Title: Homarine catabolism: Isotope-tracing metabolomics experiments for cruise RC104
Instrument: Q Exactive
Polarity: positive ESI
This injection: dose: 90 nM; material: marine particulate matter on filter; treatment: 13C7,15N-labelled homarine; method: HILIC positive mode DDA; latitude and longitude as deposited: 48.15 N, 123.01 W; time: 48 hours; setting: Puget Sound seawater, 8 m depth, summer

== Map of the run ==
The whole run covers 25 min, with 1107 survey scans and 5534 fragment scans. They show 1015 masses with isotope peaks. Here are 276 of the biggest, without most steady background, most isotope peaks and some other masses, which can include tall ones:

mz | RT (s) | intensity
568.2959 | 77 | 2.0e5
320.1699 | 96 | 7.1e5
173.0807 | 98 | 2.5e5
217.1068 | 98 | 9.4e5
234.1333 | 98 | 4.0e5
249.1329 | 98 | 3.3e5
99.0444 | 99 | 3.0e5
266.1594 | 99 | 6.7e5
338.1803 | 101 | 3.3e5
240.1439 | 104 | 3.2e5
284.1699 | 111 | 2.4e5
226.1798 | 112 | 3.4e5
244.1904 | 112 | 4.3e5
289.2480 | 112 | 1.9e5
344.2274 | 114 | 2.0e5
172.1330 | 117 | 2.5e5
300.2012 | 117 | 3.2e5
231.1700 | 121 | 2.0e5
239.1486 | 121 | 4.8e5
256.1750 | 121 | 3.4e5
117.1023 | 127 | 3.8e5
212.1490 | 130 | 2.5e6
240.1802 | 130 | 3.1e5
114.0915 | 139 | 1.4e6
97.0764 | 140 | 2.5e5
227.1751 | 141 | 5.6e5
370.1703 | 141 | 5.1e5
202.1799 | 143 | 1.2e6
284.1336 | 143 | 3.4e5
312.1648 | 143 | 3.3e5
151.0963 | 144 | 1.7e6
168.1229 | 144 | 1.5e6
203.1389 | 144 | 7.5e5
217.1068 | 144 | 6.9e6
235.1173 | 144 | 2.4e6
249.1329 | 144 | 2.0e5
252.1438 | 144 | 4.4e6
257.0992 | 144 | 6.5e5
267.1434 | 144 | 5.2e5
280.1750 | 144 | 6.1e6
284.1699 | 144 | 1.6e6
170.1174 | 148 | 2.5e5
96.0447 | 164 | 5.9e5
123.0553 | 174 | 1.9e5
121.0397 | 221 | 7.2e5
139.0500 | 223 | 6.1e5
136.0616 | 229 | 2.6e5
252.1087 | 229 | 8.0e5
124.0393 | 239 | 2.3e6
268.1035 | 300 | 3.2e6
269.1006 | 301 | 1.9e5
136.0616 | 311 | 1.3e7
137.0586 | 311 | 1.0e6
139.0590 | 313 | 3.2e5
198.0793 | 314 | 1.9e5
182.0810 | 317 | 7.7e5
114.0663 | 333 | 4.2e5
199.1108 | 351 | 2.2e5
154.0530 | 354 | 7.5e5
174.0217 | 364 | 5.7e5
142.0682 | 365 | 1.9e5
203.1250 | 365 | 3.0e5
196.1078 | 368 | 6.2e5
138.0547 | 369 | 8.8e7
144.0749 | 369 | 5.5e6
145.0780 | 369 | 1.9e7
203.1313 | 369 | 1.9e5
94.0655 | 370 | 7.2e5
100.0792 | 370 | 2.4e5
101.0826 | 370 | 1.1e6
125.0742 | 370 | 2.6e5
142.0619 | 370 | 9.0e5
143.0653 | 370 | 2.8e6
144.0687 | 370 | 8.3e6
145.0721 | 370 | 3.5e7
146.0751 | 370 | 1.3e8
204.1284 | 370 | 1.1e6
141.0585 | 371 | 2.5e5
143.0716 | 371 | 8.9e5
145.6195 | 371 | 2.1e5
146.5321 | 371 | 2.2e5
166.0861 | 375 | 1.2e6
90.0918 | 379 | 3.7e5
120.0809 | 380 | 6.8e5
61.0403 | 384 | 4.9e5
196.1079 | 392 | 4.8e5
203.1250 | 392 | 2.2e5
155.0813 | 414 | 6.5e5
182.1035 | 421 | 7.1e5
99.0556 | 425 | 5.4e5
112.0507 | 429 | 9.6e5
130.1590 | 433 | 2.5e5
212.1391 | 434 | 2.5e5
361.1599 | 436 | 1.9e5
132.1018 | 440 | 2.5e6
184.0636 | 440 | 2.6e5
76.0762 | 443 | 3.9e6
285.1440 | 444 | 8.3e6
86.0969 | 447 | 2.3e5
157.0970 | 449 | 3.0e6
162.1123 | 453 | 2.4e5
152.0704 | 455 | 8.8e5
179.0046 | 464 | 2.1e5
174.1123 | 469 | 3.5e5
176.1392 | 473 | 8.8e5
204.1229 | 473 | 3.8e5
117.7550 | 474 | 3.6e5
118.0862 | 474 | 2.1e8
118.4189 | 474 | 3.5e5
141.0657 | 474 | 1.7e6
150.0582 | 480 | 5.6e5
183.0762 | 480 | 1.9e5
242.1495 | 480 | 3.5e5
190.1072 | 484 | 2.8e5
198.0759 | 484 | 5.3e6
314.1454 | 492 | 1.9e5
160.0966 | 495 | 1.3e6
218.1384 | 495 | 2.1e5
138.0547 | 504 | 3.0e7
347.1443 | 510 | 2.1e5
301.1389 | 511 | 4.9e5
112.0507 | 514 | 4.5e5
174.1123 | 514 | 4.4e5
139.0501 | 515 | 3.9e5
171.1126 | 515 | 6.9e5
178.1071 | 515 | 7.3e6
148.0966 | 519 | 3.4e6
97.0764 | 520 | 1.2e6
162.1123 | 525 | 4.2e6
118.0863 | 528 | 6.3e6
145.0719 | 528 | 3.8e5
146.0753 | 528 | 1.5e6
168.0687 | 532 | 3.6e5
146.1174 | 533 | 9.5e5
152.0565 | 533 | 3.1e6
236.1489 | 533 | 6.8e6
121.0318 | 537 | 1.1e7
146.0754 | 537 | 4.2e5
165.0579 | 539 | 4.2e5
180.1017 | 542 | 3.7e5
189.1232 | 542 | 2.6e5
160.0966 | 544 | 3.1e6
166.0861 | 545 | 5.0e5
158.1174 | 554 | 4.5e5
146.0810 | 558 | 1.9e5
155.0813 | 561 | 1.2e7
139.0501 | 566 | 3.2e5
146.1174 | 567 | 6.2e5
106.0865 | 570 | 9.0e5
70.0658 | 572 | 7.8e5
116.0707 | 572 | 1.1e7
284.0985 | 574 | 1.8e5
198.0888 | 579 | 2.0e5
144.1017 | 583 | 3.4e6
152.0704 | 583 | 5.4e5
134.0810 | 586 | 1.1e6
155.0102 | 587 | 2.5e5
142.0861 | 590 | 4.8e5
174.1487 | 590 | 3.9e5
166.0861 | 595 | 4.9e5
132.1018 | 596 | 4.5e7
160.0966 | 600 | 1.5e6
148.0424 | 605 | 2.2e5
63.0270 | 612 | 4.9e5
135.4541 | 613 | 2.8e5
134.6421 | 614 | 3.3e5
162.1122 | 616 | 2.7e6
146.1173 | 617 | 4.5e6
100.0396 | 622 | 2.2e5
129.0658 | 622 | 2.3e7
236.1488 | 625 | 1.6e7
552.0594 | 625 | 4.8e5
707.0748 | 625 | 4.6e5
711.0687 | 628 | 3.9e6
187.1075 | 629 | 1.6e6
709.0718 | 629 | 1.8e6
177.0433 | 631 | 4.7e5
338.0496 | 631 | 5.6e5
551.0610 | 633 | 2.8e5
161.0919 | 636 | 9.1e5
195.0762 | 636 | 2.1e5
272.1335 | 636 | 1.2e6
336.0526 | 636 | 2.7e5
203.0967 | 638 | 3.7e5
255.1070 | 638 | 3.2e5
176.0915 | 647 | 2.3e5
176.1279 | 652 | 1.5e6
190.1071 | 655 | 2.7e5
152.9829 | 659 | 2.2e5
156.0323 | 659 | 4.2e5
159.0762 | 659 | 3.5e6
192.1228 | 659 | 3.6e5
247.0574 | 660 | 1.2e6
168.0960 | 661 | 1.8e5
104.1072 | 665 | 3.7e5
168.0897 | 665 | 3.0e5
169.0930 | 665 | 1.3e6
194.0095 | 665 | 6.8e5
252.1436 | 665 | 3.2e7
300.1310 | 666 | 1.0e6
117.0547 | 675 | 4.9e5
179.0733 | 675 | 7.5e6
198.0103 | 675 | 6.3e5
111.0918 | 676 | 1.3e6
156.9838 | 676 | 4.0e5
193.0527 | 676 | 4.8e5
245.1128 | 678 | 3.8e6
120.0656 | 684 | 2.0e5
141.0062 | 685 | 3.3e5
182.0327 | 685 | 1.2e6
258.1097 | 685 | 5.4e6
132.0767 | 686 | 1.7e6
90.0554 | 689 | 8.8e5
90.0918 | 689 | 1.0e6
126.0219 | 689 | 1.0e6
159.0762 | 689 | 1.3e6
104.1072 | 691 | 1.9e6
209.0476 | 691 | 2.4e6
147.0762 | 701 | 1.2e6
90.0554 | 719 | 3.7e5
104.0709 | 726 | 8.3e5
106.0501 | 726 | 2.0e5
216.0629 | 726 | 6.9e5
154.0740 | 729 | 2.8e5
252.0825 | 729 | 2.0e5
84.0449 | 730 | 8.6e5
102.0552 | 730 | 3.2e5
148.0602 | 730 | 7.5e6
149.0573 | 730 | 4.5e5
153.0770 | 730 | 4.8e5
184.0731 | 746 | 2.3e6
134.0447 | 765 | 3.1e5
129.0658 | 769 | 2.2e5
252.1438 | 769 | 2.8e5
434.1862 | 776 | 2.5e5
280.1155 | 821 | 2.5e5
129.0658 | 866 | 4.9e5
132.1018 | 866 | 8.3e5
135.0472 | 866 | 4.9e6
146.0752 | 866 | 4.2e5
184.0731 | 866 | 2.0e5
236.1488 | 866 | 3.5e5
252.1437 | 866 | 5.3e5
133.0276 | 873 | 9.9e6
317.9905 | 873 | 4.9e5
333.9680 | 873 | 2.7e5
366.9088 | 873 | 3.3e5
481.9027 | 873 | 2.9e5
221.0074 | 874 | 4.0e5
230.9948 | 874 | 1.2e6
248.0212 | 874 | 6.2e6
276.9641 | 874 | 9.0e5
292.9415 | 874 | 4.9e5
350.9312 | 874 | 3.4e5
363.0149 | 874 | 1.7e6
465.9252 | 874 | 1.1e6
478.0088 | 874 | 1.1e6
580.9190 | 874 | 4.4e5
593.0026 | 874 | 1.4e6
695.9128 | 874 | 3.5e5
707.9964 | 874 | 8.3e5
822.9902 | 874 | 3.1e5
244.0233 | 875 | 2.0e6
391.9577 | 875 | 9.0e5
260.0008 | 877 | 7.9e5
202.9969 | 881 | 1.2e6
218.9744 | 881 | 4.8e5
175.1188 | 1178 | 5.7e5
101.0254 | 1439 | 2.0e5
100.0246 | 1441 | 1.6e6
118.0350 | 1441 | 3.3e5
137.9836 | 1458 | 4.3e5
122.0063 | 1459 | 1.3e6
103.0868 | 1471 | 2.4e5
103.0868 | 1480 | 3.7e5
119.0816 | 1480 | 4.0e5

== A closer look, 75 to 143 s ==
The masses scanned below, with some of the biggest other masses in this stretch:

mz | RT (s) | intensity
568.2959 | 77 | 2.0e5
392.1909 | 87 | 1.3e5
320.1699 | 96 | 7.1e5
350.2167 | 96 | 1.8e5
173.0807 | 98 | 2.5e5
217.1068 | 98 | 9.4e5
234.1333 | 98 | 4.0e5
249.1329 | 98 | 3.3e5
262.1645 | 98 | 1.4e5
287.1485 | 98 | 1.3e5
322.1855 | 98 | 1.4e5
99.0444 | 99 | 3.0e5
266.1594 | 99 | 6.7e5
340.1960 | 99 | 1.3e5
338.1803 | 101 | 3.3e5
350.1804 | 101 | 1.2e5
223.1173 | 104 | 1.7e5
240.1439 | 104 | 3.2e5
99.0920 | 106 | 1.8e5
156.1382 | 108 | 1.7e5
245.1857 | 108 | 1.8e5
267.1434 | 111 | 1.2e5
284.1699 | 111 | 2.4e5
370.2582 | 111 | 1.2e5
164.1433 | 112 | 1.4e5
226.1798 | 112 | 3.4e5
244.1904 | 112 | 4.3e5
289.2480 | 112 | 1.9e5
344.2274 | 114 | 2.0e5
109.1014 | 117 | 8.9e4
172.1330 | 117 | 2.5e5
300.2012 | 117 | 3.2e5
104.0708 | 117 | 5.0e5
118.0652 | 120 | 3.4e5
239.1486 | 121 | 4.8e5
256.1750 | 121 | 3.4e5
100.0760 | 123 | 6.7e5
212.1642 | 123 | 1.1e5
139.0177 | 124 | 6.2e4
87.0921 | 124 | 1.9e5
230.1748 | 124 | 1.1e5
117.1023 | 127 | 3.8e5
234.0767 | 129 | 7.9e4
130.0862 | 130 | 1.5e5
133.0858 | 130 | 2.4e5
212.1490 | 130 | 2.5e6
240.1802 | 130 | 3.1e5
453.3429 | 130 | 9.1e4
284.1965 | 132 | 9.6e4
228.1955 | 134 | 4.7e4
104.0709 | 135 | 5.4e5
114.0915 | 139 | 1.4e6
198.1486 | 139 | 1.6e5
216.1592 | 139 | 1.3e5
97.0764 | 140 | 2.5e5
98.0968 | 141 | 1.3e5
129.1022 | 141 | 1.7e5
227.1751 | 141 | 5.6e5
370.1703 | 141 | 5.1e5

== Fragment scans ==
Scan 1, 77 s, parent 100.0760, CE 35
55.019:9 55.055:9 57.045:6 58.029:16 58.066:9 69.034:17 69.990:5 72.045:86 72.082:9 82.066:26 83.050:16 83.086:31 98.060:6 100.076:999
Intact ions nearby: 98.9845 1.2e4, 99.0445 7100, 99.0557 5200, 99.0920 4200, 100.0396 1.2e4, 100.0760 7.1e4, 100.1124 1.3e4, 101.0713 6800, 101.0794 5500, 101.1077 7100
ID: C5H10NO+; most likely C5H9NO as [M+H]+. No structure assigned. Estimated probability 0.87.
Ranked candidates for C5H9NO [M+H]+: Butyl isocyanate, CCCCN=C=O 16% | 4-ethylazetidin-2-one, CCC1CC(=O)N1 7% | not listed 77%
Peak formulas, by exact mass: 55.019 C3H3O+ (loss of C2H7N) | 55.055 C4H7+ (loss of CH3NO) | 58.029 C2H4NO+ (loss of C3H6) | 58.066 C3H8N+ (loss of C2H2O) | 69.034 C4H5O+ (loss of CH5N) | 72.045 C3H6NO+ (loss of C2H4) | 72.082 C4H10N+ (loss of CO) | 82.066 C5H8N+ (loss of H2O) | 83.050 C5H7O+ (loss of NH3) | 100.076 precursor

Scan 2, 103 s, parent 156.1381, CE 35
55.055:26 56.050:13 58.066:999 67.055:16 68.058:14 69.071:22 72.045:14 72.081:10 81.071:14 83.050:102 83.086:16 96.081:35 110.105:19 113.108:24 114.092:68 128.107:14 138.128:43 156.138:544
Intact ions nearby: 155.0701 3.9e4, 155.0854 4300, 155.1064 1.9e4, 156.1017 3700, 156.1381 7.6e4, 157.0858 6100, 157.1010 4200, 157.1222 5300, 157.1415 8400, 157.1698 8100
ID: Likely Triacetonamine, CC1(C)CC(=O)CC(C)(C)N1 (C9H17NO, [M+H]+). Estimated probability 0.83. Class: Piperidines.
Ranked candidates for C9H17NO [M+H]+: Triacetonamine, CC1(C)CC(=O)CC(C)(C)N1 83% | not listed 17%
Peak formulas, by exact mass: 58.066 C3H8N+ (loss of C6H10O) | 83.050 C5H7O+ (loss of C4H11N) | 114.092 C6H12NO+ (loss of C3H6) | 138.128 C9H16N+ (loss of H2O) | 156.138 precursor

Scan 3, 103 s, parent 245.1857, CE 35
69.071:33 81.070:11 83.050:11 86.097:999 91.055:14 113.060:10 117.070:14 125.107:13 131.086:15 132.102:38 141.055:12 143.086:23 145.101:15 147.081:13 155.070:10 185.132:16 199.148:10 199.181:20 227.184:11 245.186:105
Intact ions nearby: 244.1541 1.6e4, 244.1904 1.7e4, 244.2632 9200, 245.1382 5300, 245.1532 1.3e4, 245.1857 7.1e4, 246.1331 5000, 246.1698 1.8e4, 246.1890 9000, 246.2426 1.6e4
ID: C12H25N2O3+; most likely C12H24N2O3 as [M+H]+. No structure assigned. Estimated probability 0.98. Class: Carboxylic acids and derivatives.
Ranked candidates for C12H24N2O3 [M+H]+: Isoleucylisoleucine, CCC(C)C(N)C(=O)NC(C(=O)O)C(C)CC 6% | Leucylleucine, CC(C)CC(N)C(=O)NC(CC(C)C)C(=O)O 5% | H-Leu-Ile-OH, CCC(C)C(NC(=O)C(N)CC(C)C)C(=O)O 5% | H-Ile-Leu-OH, CCC(C)C(N)C(=O)NC(CC(C)C)C(=O)O 4% | not listed 80%
Peak formulas, by exact mass: 86.097 C5H12N+ | 245.186 precursor

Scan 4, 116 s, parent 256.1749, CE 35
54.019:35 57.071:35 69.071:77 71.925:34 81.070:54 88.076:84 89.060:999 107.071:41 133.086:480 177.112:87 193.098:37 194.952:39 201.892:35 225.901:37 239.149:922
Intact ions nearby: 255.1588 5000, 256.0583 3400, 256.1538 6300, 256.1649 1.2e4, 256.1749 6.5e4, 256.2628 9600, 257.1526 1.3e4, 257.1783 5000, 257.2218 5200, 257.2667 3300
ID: Likely pentaethylene glycol, OCCOCCOCCOCCOCCO (C10H22O6, [M+NH4]+). Estimated probability 0.89. Class: Organooxygen compounds.
Ranked candidates for C10H22O6 [M+NH4]+: pentaethylene glycol, OCCOCCOCCOCCOCCO 89% | not listed 11%
Peak formulas, by exact mass: 69.071 C5H9+ | 81.070 C6H9+ | 89.060 C4H9O2+ (piece *CCOCCO) | 107.071 C4H11O3+ (piece *OCCOCCO) | 133.086 C6H13O3+ (piece *CCOCCOCCO) | 177.112 C8H17O4+ (piece *CCOCCOCCOCCO) | 239.149 C10H23O6+ (loss of NH3)

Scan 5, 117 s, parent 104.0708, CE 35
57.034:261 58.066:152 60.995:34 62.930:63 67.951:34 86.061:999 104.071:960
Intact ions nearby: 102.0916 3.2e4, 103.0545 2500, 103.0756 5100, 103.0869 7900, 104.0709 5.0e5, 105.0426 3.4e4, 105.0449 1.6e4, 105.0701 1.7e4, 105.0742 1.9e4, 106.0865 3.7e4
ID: Likely 3-aminoisobutanoic acid, CC(CN)C(=O)O (C4H9NO2, [M+H]+). Estimated probability 0.80.
Ranked candidates for C4H9NO2 [M+H]+: 3-aminoisobutanoic acid, CC(CN)C(=O)O 80% | not listed 20%
Peak formulas, by exact mass: 57.034 C3H5O+ (loss of CH5NO) | 58.066 C3H8N+ (loss of CH2O2) | 86.061 C4H8NO+ (loss of H2O) | 104.071 precursor

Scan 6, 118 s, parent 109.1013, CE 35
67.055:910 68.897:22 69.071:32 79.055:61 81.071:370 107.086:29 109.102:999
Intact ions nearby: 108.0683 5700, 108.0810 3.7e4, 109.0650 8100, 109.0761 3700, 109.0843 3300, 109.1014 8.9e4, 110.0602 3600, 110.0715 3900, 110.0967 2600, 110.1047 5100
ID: Ion formula C8H13+; adduct and structure open. Possibly formed in the source. Estimated probability 1.00.
Peak formulas, by exact mass: 67.055 C5H7+ (loss of C3H6) | 79.055 C6H7+ (loss of C2H6) | 81.071 C6H9+ (loss of C2H4) | 109.102 precursor

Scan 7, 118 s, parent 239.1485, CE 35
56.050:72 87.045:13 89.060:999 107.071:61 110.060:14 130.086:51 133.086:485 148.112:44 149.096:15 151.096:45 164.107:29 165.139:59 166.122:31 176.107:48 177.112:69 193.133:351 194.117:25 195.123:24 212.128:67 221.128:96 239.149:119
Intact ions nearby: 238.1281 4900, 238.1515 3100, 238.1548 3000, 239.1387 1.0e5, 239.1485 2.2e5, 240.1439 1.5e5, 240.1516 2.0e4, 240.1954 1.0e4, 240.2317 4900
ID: Comes out with scan 4, and together they fit one molecule, C10H22O6, as [M+NH4]+ there and [M+H]+ here. Tentatively pentaethylene glycol, OCCOCCOCCOCCOCCO (C10H22O6, [M+H]+). Estimated probability 0.56. Class: Organooxygen compounds.
Ranked candidates for C10H22O6 [M+H]+: pentaethylene glycol, OCCOCCOCCOCCOCCO 56% | not listed 44%
Peak formulas, by exact mass: 89.060 C4H9O2+ | 107.071 C4H11O3+ | 133.086 C6H13O3+ | 151.096 C6H15O4+ (loss of C4H8O2) | 177.112 C8H17O4+ (loss of C2H6O2) | 239.149 precursor

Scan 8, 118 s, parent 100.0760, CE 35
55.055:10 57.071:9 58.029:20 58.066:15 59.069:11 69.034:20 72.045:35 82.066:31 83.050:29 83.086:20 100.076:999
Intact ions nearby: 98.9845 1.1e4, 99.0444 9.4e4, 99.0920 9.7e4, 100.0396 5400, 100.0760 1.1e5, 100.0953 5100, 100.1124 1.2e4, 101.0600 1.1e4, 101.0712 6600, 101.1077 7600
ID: C5H10NO+; most likely C5H9NO as [M+H]+. No structure assigned. Estimated probability 0.87.
Ranked candidates for C5H9NO [M+H]+: Butyl isocyanate, CCCCN=C=O 8% | 4-ethylazetidin-2-one, CCC1CC(=O)N1 7% | not listed 85%
Peak formulas, by exact mass: 55.055 C4H7+ (loss of CH3NO) | 57.071 C4H9+ (loss of HNCO) | 58.029 C2H4NO+ (loss of C3H6) | 58.066 C3H8N+ (loss of C2H2O) | 69.034 C4H5O+ (loss of CH5N) | 72.045 C3H6NO+ (loss of C2H4) | 82.066 C5H8N+ (loss of H2O) | 83.050 C5H7O+ (loss of NH3) | 100.076 precursor

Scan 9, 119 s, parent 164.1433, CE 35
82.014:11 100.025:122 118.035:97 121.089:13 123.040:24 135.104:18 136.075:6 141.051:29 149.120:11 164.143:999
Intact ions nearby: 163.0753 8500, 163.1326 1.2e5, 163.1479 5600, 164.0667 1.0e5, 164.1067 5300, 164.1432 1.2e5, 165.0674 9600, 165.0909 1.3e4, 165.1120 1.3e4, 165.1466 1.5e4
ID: Best ion formula, uncertain: C11H18N+. This spectrum alone may not be enough to confirm it.

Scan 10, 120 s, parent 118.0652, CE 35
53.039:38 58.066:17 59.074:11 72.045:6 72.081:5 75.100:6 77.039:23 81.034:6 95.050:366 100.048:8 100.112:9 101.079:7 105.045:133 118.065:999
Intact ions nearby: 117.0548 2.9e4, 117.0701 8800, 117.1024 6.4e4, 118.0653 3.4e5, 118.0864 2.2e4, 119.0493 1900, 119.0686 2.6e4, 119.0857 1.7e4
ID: Best ion formula, uncertain: C8H8N+.

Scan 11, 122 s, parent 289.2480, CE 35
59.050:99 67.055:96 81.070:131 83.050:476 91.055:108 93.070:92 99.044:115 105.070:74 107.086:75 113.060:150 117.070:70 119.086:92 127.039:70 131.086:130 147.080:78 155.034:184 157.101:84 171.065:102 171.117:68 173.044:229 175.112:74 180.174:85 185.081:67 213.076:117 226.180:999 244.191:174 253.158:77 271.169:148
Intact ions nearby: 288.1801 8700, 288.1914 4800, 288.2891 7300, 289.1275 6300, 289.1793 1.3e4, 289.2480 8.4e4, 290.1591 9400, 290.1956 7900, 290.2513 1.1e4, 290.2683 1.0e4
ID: Neutral losses: C2H7N to 244.191. Ranked ion formulas (unconfirmed): C15H33N2O3+ 0.61. Top candidate: [M+H]+ of C15H32N2O3. Under C15H33N2O3+: peaks explained: 244.191 C13H26NO3+, 226.180 C13H24NO2+, 180.174 C12H22N+, 157.101 C12H13+, 147.080 C10H11O+, 131.086 C10H11+, 127.039 C6H7O3+, 119.086 C9H11+, 117.070 C9H9+, 113.060 C6H9O2+, 107.086 C8H11+, 105.070 C8H9+, 99.044 C5H7O2+, 93.070 C7H9+, 91.055 C7H7+, 83.050 C5H7O+, 81.070 C6H9+, 67.055 C5H7+, 59.050 C3H7O+. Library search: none.

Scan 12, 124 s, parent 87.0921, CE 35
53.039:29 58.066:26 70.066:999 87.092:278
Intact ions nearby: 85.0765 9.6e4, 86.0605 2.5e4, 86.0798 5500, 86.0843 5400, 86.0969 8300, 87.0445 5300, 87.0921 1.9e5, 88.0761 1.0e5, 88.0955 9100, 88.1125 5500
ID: C4H11N2+; most likely C4H10N2 as [M+H]+. No structure assigned. Estimated probability 0.85.
Ranked candidates for C4H10N2 [M+H]+: 2-methylprop-1-ene-1,1-diamine, CC(C)=C(N)N 11% | 1-imino-2-methylpropan-2-amine, CC(C)(N)C=N 4% | but-3-ene-1,1-diamine, C=CCC(N)N 4% | 2-(methylideneamino)propan-2-amine, C=NC(C)(C)N 4% | pyrrolidin-3-amine, NC1CCNC1 3% | not listed 74%
Peak formulas, by exact mass: 70.066 C4H8N+ (loss of NH3) | 87.092 precursor

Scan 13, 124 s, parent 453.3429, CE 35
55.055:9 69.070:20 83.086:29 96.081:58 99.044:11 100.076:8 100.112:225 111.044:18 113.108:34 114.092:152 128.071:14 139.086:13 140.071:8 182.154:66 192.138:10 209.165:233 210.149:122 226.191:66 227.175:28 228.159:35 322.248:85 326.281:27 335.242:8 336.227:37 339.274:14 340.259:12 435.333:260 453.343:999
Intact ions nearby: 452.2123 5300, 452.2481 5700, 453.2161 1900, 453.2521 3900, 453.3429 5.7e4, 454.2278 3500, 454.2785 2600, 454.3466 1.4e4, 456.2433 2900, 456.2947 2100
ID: Ion formula C24H45N4O4+; adduct and structure open. Estimated probability 0.99. Class: Lactams.
Peak formulas, by exact mass: 69.070 C5H9+ | 83.086 C6H11+ | 96.081 C6H10N+ | 99.044 C5H7O2+ | 100.112 C6H14N+ | 111.044 C6H7O2+ | 113.108 C6H13N2+ | 114.092 C6H12NO+ | 128.071 C6H10NO2+ | 139.086 C7H11N2O+ | 182.154 C11H20NO+ | 209.165 C12H21N2O+ | 210.149 C12H20NO2+ | 226.191 C12H24N3O+ | 227.175 C12H23N2O2+ | 228.159 C12H22NO3+ | 326.281 C18H36N3O2+ | 340.259 C18H34N3O3+ | 435.333 C24H43N4O3+ (loss of H2O) | 453.343 precursor

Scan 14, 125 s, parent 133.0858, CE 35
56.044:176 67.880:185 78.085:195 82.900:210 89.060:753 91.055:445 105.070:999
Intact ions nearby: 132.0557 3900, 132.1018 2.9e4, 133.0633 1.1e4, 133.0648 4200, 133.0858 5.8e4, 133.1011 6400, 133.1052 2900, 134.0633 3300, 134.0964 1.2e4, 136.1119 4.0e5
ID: By mass alone: 89.060 C4H9O2+. Commonly read as 89.060 (polyethylene glycol unit), though other structures fit. No confident formula. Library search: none.

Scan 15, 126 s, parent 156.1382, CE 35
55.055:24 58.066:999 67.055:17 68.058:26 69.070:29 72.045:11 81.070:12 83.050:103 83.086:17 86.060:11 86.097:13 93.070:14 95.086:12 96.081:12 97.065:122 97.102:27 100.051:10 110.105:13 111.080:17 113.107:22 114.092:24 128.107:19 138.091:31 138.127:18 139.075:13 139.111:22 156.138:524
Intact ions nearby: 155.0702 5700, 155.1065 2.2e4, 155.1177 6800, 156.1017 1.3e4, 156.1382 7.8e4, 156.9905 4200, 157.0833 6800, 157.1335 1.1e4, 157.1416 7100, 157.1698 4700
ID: Tentatively Triacetonamine, CC1(C)CC(=O)CC(C)(C)N1 (C9H17NO, [M+H]+). Estimated probability 0.67.
Ranked candidates for C9H17NO [M+H]+: Triacetonamine, CC1(C)CC(=O)CC(C)(C)N1 67% | not listed 33%
Peak formulas, by exact mass: 58.066 C3H8N+ (loss of C6H10O) | 83.050 C5H7O+ (loss of C4H11N) | 97.065 C6H9O+ (loss of C3H9N) | 156.138 precursor

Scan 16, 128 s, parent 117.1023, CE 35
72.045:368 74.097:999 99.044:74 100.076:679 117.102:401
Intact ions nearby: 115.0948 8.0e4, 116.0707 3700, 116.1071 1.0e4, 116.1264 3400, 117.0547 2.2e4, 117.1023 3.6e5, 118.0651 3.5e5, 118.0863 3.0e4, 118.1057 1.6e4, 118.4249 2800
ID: Likely 1,1-diethylurea, CCN(CC)C(N)=O (C5H12N2O, [M+H]+). Estimated probability 0.75. Class: Organic carbonic acids and derivatives.
Ranked candidates for C5H12N2O [M+H]+: 1,1-diethylurea, CCN(CC)C(N)=O 75% | not listed 25%
Peak formulas, by exact mass: 72.045 C3H6NO+ (loss of C2H7N) | 74.097 C4H12N+ (loss of HNCO) | 100.076 C5H10NO+ (loss of NH3) | 117.102 precursor

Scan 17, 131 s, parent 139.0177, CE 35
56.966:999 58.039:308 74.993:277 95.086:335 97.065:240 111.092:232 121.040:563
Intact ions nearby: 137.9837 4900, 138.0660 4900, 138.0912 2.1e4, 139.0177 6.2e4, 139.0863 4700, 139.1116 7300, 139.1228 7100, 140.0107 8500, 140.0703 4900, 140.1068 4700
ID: No confident formula. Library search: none.

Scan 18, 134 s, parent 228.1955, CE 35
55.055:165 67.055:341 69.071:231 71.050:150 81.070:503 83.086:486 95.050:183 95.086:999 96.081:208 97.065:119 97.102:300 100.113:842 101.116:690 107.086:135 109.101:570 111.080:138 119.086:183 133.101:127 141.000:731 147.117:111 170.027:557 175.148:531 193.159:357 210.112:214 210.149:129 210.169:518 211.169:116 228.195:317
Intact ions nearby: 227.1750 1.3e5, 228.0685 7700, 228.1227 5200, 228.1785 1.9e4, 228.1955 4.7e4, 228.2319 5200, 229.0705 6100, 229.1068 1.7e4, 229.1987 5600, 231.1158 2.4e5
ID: Tentatively 13-aminotridec-8-enoic acid, NCCCCC=CCCCCCCC(=O)O or a related isomer (C13H25NO2, [M+H]+). Estimated probability 0.63.
Peak formulas, by exact mass: 55.055 C4H7+ | 67.055 C5H7+ | 69.071 C5H9+ | 71.050 C4H7O+ | 81.070 C6H9+ | 83.086 C6H11+ | 95.050 C6H7O+ | 95.086 C7H11+ | 96.081 C6H10N+ | 97.065 C6H9O+ | 97.102 C7H13+ | 100.113 C6H14N+ | 107.086 C8H11+ | 109.101 C8H13+ | 111.080 C7H11O+ | 119.086 C9H11+ | 133.101 C10H13+ | 147.117 C11H15+ | 175.148 C13H19+ (loss of 2 H2O + NH3) | 193.159 C13H21O+ (loss of H2O + NH3) | 228.195 precursor

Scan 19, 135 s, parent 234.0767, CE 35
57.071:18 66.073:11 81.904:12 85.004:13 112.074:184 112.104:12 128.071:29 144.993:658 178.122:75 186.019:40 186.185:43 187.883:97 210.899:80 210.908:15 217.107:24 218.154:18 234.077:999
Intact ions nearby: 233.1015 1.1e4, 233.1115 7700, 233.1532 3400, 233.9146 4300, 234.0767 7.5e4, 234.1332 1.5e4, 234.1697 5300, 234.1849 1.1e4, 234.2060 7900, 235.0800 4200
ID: Tentatively C[N+](C)(CCO)CCCS(=O)(=O)[O-] (C7H17NO4S, [M+Na]+). Estimated probability 0.54. Class: Organic sulfonic acids and derivatives.
Ranked candidates for C7H17NO4S [M+Na]+: C[N+](C)(CCO)CCCS(=O)(=O)[O-] 54% | not listed 46%
Peak formulas, by exact mass: 112.074 C4H11NNaO+ | 128.071 C6H10NO2+ | 144.993 C3H6NaO3S+ (loss of C4H11NO) | 234.077 precursor

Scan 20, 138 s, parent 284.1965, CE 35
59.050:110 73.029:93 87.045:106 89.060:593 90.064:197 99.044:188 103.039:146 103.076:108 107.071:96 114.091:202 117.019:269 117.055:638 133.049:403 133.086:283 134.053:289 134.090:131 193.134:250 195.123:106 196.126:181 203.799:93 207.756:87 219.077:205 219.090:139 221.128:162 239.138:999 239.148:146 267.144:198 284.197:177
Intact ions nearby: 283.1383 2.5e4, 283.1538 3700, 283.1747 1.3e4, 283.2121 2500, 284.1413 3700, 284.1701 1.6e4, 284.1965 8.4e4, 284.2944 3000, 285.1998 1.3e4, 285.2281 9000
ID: Best ion formula, uncertain: C14H26N3O3+. A better scan would help confirm this.

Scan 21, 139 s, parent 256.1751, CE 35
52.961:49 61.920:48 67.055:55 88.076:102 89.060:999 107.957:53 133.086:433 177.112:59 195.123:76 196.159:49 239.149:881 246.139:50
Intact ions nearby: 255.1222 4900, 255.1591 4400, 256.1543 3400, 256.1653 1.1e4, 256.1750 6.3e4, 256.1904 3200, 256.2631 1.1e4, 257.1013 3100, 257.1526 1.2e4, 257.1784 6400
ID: Likely pentaethylene glycol, OCCOCCOCCOCCOCCO (C10H22O6, [M+NH4]+). Estimated probability 0.90. Class: Organooxygen compounds.
Ranked candidates for C10H22O6 [M+NH4]+: pentaethylene glycol, OCCOCCOCCOCCOCCO 90% | not listed 10%
Peak formulas, by exact mass: 67.055 C5H7+ | 89.060 C4H9O2+ (piece *CCOCCO) | 133.086 C6H13O3+ (piece *CCOCCOCCO) | 177.112 C8H17O4+ (piece *CCOCCOCCOCCO) | 195.123 C8H19O5+ (piece *OCCOCCOCCOCCO) | 239.149 C10H23O6+ (loss of NH3)

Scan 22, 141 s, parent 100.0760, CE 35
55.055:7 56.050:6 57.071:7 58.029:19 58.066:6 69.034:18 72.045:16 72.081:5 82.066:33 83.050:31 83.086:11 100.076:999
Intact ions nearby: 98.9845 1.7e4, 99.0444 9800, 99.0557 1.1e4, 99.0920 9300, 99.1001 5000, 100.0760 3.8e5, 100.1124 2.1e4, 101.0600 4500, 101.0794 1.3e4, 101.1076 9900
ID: This mass peaks at the same time as that of scan 16, and the two masses fit one molecule, C5H12N2O, as [M+H]+ there and [M+H-NH3]+ here. So this ion is probably C5H10NO+.
Ranked candidates for C5H9NO [M+H]+: Butyl isocyanate, CCCCN=C=O 16% | 4-ethylazetidin-2-one, CCC1CC(=O)N1 7% | not listed 77%
Peak formulas, by exact mass: 55.055 C4H7+ (loss of CH3NO) | 56.050 C3H6N+ (loss of C2H4O) | 57.071 C4H9+ (loss of HNCO) | 58.029 C2H4NO+ (loss of C3H6) | 58.066 C3H8N+ (loss of C2H2O) | 69.034 C4H5O+ (loss of CH5N) | 72.045 C3H6NO+ (loss of C2H4) | 72.081 C4H10N+ (loss of CO) | 82.066 C5H8N+ (loss of H2O) | 83.050 C5H7O+ (loss of NH3) | 100.076 precursor

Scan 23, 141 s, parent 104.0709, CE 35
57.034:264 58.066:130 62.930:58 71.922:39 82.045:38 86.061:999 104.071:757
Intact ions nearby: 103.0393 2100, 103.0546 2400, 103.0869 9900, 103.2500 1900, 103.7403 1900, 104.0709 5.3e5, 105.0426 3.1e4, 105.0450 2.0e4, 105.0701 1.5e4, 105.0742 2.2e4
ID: Likely 3-aminoisobutanoic acid, CC(CN)C(=O)O (C4H9NO2, [M+H]+). Estimated probability 0.80.
Ranked candidates for C4H9NO2 [M+H]+: 3-aminoisobutanoic acid, CC(CN)C(=O)O 80% | not listed 20%
Peak formulas, by exact mass: 57.034 C3H5O+ (loss of CH5NO) | 58.066 C3H8N+ (loss of CH2O2) | 86.061 C4H8NO+ (loss of H2O) | 104.071 precursor

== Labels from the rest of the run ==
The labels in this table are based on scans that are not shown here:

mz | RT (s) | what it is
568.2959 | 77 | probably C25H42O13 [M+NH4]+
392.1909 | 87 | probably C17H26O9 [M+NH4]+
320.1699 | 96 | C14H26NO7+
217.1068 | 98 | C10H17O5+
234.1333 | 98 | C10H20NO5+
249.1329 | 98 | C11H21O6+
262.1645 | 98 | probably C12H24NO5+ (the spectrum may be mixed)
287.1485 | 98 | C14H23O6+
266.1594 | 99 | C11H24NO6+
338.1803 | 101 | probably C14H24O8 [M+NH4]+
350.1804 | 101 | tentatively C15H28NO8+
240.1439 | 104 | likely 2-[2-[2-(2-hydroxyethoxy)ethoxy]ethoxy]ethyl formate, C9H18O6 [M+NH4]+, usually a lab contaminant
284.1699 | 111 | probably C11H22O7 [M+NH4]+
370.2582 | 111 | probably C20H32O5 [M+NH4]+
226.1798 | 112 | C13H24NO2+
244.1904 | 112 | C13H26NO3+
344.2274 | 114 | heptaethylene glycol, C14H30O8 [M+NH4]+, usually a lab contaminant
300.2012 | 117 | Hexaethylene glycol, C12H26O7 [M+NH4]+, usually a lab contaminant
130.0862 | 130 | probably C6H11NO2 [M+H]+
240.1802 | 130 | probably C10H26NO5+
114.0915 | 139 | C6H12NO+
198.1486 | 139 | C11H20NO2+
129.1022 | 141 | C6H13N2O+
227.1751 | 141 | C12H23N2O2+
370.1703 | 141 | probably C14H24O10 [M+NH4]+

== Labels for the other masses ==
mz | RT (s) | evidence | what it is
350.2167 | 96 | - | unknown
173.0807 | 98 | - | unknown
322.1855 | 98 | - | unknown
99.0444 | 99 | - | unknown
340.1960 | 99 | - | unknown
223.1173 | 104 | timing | probably [M+H]+ of the molecule that gives 240.1439 (C9H18O6), usually a lab contaminant
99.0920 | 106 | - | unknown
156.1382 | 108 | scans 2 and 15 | likely Triacetonamine, C9H17NO [M+H]+, usually a lab contaminant
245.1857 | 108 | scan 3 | probably C12H24N2O3 [M+H]+
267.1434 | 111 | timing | probably [M+H]+ of the molecule that gives 284.1699 (C11H22O7)
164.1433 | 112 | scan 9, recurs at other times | tentatively C11H18N+ (perhaps background, or a peak's tail)
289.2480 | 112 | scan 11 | unknown
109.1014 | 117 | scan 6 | C8H13+
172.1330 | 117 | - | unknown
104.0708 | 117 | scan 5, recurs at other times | likely 3-aminoisobutanoic acid, C4H9NO2 [M+H]+ (perhaps background, or a peak's tail)
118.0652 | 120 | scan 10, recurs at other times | tentatively C8H8N+ (perhaps background, or a peak's tail)
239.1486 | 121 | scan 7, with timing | probably [M+H]+ of the molecule that gives 256.1750 (likely pentaethylene glycol), usually a lab contaminant
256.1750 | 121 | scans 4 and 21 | likely pentaethylene glycol, C10H22O6 [M+NH4]+, usually a lab contaminant
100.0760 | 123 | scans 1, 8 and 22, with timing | probably [M+H-NH3]+ of the molecule that gives 117.1023 (likely 1,1-diethylurea), usually a lab contaminant
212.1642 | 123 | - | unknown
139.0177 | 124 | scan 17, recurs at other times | unknown (perhaps background, or a peak's tail)
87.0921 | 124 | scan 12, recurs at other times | probably C4H10N2 [M+H]+ (perhaps background, or a peak's tail)
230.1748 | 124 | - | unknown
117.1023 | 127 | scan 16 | likely 1,1-diethylurea, C5H12N2O [M+H]+, usually a lab contaminant
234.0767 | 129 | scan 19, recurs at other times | tentatively C[N+](C)(CCO)CCCS(=O)(=O)[O-], C7H17NO4S [M+Na]+, usually a lab contaminant (perhaps background, or a peak's tail)
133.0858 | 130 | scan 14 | unknown
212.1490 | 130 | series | probably an ethoxylated polymer, in a series with steps of C2H4O
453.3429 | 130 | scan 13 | C24H45N4O4+
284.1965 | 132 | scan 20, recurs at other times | tentatively C14H26N3O3+ (perhaps background, or a peak's tail)
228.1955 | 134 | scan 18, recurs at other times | tentatively 13-aminotridec-8-enoic acid or an isomer, C13H25NO2 [M+H]+ (perhaps background, or a peak's tail)
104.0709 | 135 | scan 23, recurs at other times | likely 3-aminoisobutanoic acid, C4H9NO2 [M+H]+ (perhaps background, or a peak's tail)
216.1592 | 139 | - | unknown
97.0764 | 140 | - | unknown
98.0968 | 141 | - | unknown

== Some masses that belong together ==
- At 104 s, 2 masses probably come from one molecule, likely 2-[2-[2-(2-hydroxyethoxy)ethoxy]ethoxy]ethyl formate (C9H18O6), usually a lab contaminant: 240.1439 [M+NH4]+ and 223.1173 [M+H]+.
- At 111 s, 2 masses probably come from one molecule, C11H22O7: 284.1699 [M+NH4]+ and 267.1434 [M+H]+.
- At 121 s, 2 masses probably come from one molecule, likely pentaethylene glycol (C10H22O6), usually a lab contaminant: 256.1750 [M+NH4]+ and 239.1486 [M+H]+.
- At 127 s, 2 masses probably come from one molecule, likely 1,1-diethylurea (C5H12N2O), usually a lab contaminant: 117.1023 [M+H]+ and 100.0760 [M+H-NH3]+.